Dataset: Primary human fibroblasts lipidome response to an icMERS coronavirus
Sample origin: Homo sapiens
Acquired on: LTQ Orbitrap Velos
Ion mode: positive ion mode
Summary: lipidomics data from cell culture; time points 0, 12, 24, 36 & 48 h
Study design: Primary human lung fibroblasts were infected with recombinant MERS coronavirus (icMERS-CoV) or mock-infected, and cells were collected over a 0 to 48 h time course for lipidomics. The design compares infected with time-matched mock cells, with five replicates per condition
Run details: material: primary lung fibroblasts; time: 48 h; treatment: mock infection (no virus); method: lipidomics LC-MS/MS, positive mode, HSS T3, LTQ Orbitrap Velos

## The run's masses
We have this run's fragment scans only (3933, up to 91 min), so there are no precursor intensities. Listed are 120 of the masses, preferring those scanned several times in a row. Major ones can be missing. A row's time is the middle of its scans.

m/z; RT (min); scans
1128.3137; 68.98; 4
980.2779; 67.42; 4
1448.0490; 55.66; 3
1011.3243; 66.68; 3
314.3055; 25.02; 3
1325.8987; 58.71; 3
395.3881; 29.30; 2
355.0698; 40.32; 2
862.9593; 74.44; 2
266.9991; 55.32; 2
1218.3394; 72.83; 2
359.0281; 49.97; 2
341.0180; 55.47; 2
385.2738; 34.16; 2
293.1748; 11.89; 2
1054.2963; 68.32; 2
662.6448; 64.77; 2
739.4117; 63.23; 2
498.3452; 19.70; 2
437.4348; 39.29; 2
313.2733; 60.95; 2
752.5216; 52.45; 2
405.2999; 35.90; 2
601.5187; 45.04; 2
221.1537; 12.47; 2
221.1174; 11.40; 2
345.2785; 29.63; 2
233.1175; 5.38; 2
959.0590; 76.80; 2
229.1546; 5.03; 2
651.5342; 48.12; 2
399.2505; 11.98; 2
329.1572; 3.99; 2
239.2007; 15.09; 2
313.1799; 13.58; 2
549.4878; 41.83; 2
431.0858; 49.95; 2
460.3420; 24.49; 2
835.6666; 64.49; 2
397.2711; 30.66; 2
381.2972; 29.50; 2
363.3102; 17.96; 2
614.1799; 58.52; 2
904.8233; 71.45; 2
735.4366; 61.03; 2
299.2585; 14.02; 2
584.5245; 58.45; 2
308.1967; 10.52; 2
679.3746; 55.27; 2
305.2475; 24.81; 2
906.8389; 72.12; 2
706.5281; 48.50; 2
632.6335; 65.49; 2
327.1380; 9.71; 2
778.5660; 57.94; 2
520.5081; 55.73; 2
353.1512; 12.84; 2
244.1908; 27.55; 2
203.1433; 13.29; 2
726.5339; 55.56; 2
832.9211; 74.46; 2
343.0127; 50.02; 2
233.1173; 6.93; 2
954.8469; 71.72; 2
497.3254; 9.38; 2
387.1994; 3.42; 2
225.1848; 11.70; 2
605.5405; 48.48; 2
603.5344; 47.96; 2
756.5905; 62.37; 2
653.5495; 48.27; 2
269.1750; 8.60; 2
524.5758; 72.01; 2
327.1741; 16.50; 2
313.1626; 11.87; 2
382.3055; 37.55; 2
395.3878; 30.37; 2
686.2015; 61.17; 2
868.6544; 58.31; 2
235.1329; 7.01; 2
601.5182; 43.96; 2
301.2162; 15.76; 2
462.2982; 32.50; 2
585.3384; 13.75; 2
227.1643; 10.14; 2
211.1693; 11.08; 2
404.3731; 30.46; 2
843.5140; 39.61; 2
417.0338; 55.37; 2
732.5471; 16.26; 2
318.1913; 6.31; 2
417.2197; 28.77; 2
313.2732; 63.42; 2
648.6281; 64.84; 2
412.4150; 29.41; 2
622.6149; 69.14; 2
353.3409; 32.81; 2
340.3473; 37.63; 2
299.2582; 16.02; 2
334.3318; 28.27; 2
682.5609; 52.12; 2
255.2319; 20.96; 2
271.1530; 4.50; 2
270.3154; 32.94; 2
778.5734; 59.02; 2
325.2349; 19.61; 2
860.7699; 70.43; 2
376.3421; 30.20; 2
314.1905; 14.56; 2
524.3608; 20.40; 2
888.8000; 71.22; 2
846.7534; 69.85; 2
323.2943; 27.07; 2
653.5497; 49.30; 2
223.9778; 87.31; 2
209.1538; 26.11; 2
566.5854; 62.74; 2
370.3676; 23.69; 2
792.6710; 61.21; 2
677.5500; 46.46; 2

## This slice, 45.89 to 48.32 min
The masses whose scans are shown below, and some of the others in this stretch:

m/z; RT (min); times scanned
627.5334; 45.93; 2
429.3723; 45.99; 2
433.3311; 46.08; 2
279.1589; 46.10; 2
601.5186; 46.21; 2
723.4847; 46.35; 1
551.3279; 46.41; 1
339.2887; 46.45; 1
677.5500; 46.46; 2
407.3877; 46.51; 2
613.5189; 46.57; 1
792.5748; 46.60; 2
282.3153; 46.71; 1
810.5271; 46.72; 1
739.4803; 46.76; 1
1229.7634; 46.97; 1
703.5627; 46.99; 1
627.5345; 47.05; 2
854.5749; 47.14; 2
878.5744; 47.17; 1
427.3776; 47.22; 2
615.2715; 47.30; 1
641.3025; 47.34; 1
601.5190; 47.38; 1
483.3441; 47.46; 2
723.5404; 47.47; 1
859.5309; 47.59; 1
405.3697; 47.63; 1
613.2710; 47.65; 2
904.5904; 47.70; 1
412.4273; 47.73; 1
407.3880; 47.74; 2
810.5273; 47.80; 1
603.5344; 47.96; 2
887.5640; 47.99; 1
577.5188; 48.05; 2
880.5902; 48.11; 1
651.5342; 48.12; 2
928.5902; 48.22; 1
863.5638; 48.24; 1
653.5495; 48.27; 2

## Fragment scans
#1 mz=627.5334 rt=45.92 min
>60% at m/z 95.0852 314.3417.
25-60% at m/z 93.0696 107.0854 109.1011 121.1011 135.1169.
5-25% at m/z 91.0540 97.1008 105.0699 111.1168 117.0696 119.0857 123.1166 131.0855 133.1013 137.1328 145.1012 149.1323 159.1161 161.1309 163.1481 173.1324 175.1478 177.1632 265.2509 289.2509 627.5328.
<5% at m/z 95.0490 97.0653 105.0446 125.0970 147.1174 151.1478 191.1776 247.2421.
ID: Best ion formula, uncertain: C41H71O4+. Estimated probability 0.82.
Peak formulas, by exact mass: 91.0540 C7H7+; 93.0696 C7H9+; 95.0852 C7H11+; 97.0653 C6H9O+; 97.1008 C7H13+; 105.0699 C8H9+; 107.0854 C8H11+; 109.1011 C8H13+; 111.1168 C8H15+; 117.0696 C9H9+; 119.0857 C9H11+; 121.1011 C9H13+; 123.1166 C9H15+; 131.0855 C10H11+; 133.1013 C10H13+; 135.1169 C10H15+; 137.1328 C10H17+; 145.1012 C11H13+; 147.1174 C11H15+; 149.1323 C11H17+; 151.1478 C11H19+; 159.1161 C12H15+; 163.1481 C12H19+; 173.1324 C13H17+; 175.1478 C13H19+; 177.1632 C13H21+; 247.2421 C18H31+; 627.5328 precursor

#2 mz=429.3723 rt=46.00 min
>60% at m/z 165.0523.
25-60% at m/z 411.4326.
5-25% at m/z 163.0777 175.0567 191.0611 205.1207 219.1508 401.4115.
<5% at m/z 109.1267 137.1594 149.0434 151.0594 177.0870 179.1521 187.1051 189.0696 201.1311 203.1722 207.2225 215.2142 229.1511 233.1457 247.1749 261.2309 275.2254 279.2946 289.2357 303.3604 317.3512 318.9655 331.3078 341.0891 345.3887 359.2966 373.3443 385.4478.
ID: Composition C29H49O2+; not identified further. This scan alone may not settle the call. Some main peaks are unassigned, so the spectrum may be mixed.

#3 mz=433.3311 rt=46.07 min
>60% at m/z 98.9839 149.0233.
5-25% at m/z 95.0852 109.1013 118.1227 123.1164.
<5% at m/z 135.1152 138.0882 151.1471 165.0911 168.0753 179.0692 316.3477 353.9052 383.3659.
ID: Best ion formula, uncertain: C27H45O4+. Estimated probability 0.58.
Peak formulas, by exact mass: 95.0852 C7H11+; 109.1013 C8H13+; 123.1164 C9H15+; 149.0233 C8H5O3+
Ranked candidates for C27H44O4 [M+H]+: 0.16 2-O-decyl 1-O-nonyl benzene-1,2-dicarboxylate, CCCCCCCCCCOC(=O)c1ccccc1C(=O)OCCCCCCCCC; 0.84 not listed

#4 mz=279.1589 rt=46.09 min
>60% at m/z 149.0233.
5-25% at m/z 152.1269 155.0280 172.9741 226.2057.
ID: C16H23O4+; most likely C16H22O4 as [M+H]+. No structure assigned. Estimated probability 0.78. Likely class: Benzene and substituted derivatives.
Peak formulas, by exact mass: 149.0233 C8H5O3+

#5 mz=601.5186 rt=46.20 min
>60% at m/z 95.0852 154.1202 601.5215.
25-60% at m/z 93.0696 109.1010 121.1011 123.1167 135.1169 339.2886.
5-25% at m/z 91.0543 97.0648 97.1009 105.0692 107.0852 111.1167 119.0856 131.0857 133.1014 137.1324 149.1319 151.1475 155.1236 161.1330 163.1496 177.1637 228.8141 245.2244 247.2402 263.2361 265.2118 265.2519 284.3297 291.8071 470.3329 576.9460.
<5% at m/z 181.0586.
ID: Best ion formula, uncertain: C39H69O4+. Estimated probability 0.85.
Peak formulas, by exact mass: 91.0543 C7H7+; 93.0696 C7H9+; 95.0852 C7H11+; 97.0648 C6H9O+; 97.1009 C7H13+; 105.0692 C8H9+; 107.0852 C8H11+; 109.1010 C8H13+; 111.1167 C8H15+; 119.0856 C9H11+; 121.1011 C9H13+; 123.1167 C9H15+; 131.0857 C10H11+; 133.1014 C10H13+; 135.1169 C10H15+; 137.1324 C10H17+; 149.1319 C11H17+; 151.1475 C11H19+; 161.1330 C12H17+; 177.1637 C13H21+; 263.2361 C18H31O+; 265.2519 C18H33O+; 339.2886 C21H39O3+; 601.5215 precursor

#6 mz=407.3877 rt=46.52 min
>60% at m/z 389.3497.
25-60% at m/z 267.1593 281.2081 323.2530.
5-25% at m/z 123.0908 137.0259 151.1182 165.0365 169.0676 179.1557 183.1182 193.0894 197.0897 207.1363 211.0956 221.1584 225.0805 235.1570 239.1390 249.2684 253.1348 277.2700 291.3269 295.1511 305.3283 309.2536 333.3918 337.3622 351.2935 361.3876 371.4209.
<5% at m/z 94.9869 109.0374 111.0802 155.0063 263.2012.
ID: Composition C27H51O2+; not identified further. This scan alone may not settle the call. Some main peaks are unassigned, so the spectrum may be mixed.

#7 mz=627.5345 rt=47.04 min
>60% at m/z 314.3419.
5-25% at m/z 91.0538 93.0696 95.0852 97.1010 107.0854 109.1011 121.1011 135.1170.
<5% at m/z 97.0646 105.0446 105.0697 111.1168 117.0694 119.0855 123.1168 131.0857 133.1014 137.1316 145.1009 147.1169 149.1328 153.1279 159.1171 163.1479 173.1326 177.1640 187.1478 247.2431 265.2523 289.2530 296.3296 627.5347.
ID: Best ion formula, uncertain: C41H71O4+. Some main peaks are unassigned, so the spectrum may be mixed.

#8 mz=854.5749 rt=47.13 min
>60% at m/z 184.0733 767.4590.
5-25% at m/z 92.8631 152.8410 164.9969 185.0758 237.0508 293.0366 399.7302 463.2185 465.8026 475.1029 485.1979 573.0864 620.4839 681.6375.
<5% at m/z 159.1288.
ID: Best ion formula, uncertain: C43H85NO13P+. This ion alone may not settle the call. Estimated probability 0.62.
Peak formulas, by exact mass: 184.0733 C5H15NO4P+; 293.0366 C17H10O3P+

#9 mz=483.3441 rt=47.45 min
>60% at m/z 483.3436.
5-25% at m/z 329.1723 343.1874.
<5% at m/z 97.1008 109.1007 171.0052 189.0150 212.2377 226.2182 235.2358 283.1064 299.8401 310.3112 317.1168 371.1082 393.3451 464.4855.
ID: C29H48NaO4+; most likely C29H48O4 as [M+Na]+. No structure assigned. Estimated probability 0.96.
Peak formulas, by exact mass: 97.1008 C7H13+; 109.1007 C8H13+; 189.0150 C8H6NaO4+; 329.1723 C18H26NaO4+; 343.1874 C19H28NaO4+; 483.3436 precursor
Ranked candidates for C29H48O4 [M+Na]+: 0.27 1-O-decyl 2-O-undecyl benzene-1,2-dicarboxylate, CCCCCCCCCCCOC(=O)c1ccccc1C(=O)OCCCCCCCCCC; 0.10 1-O-decyl 2-O-(9-methyldecyl) benzene-1,2-dicarboxylate, CCCCCCCCCCOC(=O)c1ccccc1C(=O)OCCCCCCCCC(C)C; 0.07 CC(C)CCCCCCCCOC(=O)c1ccccc1C(=O)OCCCCCCCC(C)C; 0.05 2-O-(8-methylnonyl) 1-O-undecyl benzene-1,2-dicarboxylate, CCCCCCCCCCCOC(=O)c1ccccc1C(=O)OCCCCCCCC(C)C; 0.51 not listed

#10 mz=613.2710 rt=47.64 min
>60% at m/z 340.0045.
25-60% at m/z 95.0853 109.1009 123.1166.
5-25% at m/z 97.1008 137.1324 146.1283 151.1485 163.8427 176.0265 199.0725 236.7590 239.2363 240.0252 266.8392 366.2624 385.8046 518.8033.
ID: Fragments with one fitting formula: 151.1485 C11H19+, 146.1283 C6H16N3O+, 137.1324 C10H17+, 123.1166 C9H15+, 109.1009 C8H13+, 97.1008 C7H13+, 95.0853 C7H11+.

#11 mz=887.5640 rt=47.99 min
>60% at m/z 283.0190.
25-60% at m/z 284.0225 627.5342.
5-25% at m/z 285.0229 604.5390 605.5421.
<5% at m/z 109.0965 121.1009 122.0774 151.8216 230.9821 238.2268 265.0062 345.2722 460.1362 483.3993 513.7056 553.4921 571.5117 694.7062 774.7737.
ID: Composition C47H84O13P+; not identified further. This scan alone may not settle the call.

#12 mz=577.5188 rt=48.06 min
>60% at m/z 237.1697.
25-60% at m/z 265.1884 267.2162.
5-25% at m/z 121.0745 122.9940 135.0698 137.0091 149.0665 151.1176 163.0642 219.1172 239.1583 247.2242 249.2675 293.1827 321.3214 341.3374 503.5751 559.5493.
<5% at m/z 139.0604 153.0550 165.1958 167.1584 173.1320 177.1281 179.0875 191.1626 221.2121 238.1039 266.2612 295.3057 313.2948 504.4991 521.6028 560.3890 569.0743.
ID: Composition C37H69O4+; not identified further. This scan alone may not settle the call.

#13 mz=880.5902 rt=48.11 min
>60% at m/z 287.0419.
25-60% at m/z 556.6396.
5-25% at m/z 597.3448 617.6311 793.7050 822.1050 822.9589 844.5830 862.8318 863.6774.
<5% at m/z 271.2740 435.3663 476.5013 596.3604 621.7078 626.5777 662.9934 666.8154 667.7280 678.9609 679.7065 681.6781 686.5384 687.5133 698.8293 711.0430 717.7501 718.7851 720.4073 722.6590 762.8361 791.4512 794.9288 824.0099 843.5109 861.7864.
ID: Best ion formula, uncertain: C45H87NO13P+. Estimated probability 0.58.
Peak formulas, by exact mass: 287.0419 C14H9NO6+•

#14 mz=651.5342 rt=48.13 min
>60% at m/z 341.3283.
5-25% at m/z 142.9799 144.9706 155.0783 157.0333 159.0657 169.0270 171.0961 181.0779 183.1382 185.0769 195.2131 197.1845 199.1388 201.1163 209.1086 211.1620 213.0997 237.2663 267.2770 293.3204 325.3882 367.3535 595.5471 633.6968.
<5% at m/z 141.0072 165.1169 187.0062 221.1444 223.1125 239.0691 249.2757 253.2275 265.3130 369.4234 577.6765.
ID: Composition C43H71O4+; not identified further. This scan alone may not settle the call. Some main peaks are unassigned, so the spectrum may be mixed.

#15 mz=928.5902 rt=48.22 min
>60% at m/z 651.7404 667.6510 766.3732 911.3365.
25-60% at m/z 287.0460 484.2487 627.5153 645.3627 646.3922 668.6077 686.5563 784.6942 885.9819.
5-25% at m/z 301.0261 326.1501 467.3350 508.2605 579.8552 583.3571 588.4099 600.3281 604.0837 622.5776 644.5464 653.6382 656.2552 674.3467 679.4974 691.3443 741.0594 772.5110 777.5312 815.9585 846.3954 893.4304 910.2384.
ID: Best ion formula, uncertain: C49H87NO13P+.

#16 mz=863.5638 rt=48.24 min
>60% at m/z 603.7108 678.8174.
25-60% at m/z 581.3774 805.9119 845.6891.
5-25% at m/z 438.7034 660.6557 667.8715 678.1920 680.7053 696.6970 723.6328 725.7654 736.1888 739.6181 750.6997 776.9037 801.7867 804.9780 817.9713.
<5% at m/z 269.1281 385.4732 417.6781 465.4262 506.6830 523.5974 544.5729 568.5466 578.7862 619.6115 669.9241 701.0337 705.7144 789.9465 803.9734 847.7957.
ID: Best ion formula, uncertain: C45H84O13P+. This ion alone may not settle the call. Some main peaks are unassigned, so the spectrum may be mixed.

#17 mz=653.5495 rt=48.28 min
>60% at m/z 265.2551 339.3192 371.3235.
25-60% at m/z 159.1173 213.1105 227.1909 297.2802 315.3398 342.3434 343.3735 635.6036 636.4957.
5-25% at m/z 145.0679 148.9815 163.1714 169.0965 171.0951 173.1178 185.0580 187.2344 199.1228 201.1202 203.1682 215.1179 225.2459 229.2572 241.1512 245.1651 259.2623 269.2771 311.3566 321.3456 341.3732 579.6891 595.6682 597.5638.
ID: Composition C43H73O4+; not identified further. This scan alone may not settle the call. Some main peaks are unassigned, so the spectrum may be mixed.

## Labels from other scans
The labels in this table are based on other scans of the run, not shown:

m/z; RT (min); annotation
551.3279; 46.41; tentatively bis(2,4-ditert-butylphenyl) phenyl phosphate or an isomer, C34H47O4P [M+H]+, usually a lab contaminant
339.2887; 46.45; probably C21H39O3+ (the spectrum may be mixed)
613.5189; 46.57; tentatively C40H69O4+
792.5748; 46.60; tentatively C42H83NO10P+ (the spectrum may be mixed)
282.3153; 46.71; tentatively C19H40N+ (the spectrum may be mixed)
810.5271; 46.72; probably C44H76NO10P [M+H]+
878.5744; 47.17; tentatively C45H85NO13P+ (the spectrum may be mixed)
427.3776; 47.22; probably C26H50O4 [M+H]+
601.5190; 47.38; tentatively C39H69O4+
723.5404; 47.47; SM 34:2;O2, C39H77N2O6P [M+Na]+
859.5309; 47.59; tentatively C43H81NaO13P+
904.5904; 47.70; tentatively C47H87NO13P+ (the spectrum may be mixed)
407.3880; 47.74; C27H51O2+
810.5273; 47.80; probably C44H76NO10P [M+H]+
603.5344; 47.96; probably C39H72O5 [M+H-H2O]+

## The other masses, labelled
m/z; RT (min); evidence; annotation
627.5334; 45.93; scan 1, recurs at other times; tentatively C41H71O4+ (perhaps background, or a peak's tail)
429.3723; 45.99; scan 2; probably C29H49O2+ (the spectrum may be mixed)
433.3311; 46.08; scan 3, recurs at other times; tentatively C27H45O4+ (perhaps background, or a peak's tail)
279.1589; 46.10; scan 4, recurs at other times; probably C16H22O4 [M+H]+ (perhaps background, or a peak's tail)
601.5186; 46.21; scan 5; tentatively C39H69O4+
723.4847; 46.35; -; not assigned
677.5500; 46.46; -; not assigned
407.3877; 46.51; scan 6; probably C27H51O2+ (the spectrum may be mixed)
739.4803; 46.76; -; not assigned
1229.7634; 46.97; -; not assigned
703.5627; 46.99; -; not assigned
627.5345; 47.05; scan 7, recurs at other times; tentatively C41H71O4+ (the spectrum may be mixed) (perhaps background, or a peak's tail)
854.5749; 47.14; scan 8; tentatively C43H85NO13P+
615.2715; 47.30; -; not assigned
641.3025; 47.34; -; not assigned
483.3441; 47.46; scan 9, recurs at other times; probably C29H48O4 [M+Na]+ (perhaps background, or a peak's tail)
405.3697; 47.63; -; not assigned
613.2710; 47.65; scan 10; not assigned
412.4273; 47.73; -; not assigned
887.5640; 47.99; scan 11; probably C47H84O13P+
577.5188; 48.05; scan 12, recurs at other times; probably C37H69O4+ (perhaps background, or a peak's tail)
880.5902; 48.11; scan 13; tentatively C45H87NO13P+
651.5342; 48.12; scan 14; probably C43H71O4+ (the spectrum may be mixed)
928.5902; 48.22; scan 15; tentatively C49H87NO13P+
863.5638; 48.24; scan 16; tentatively C45H84O13P+ (the spectrum may be mixed)
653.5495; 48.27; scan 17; probably C43H73O4+ (the spectrum may be mixed)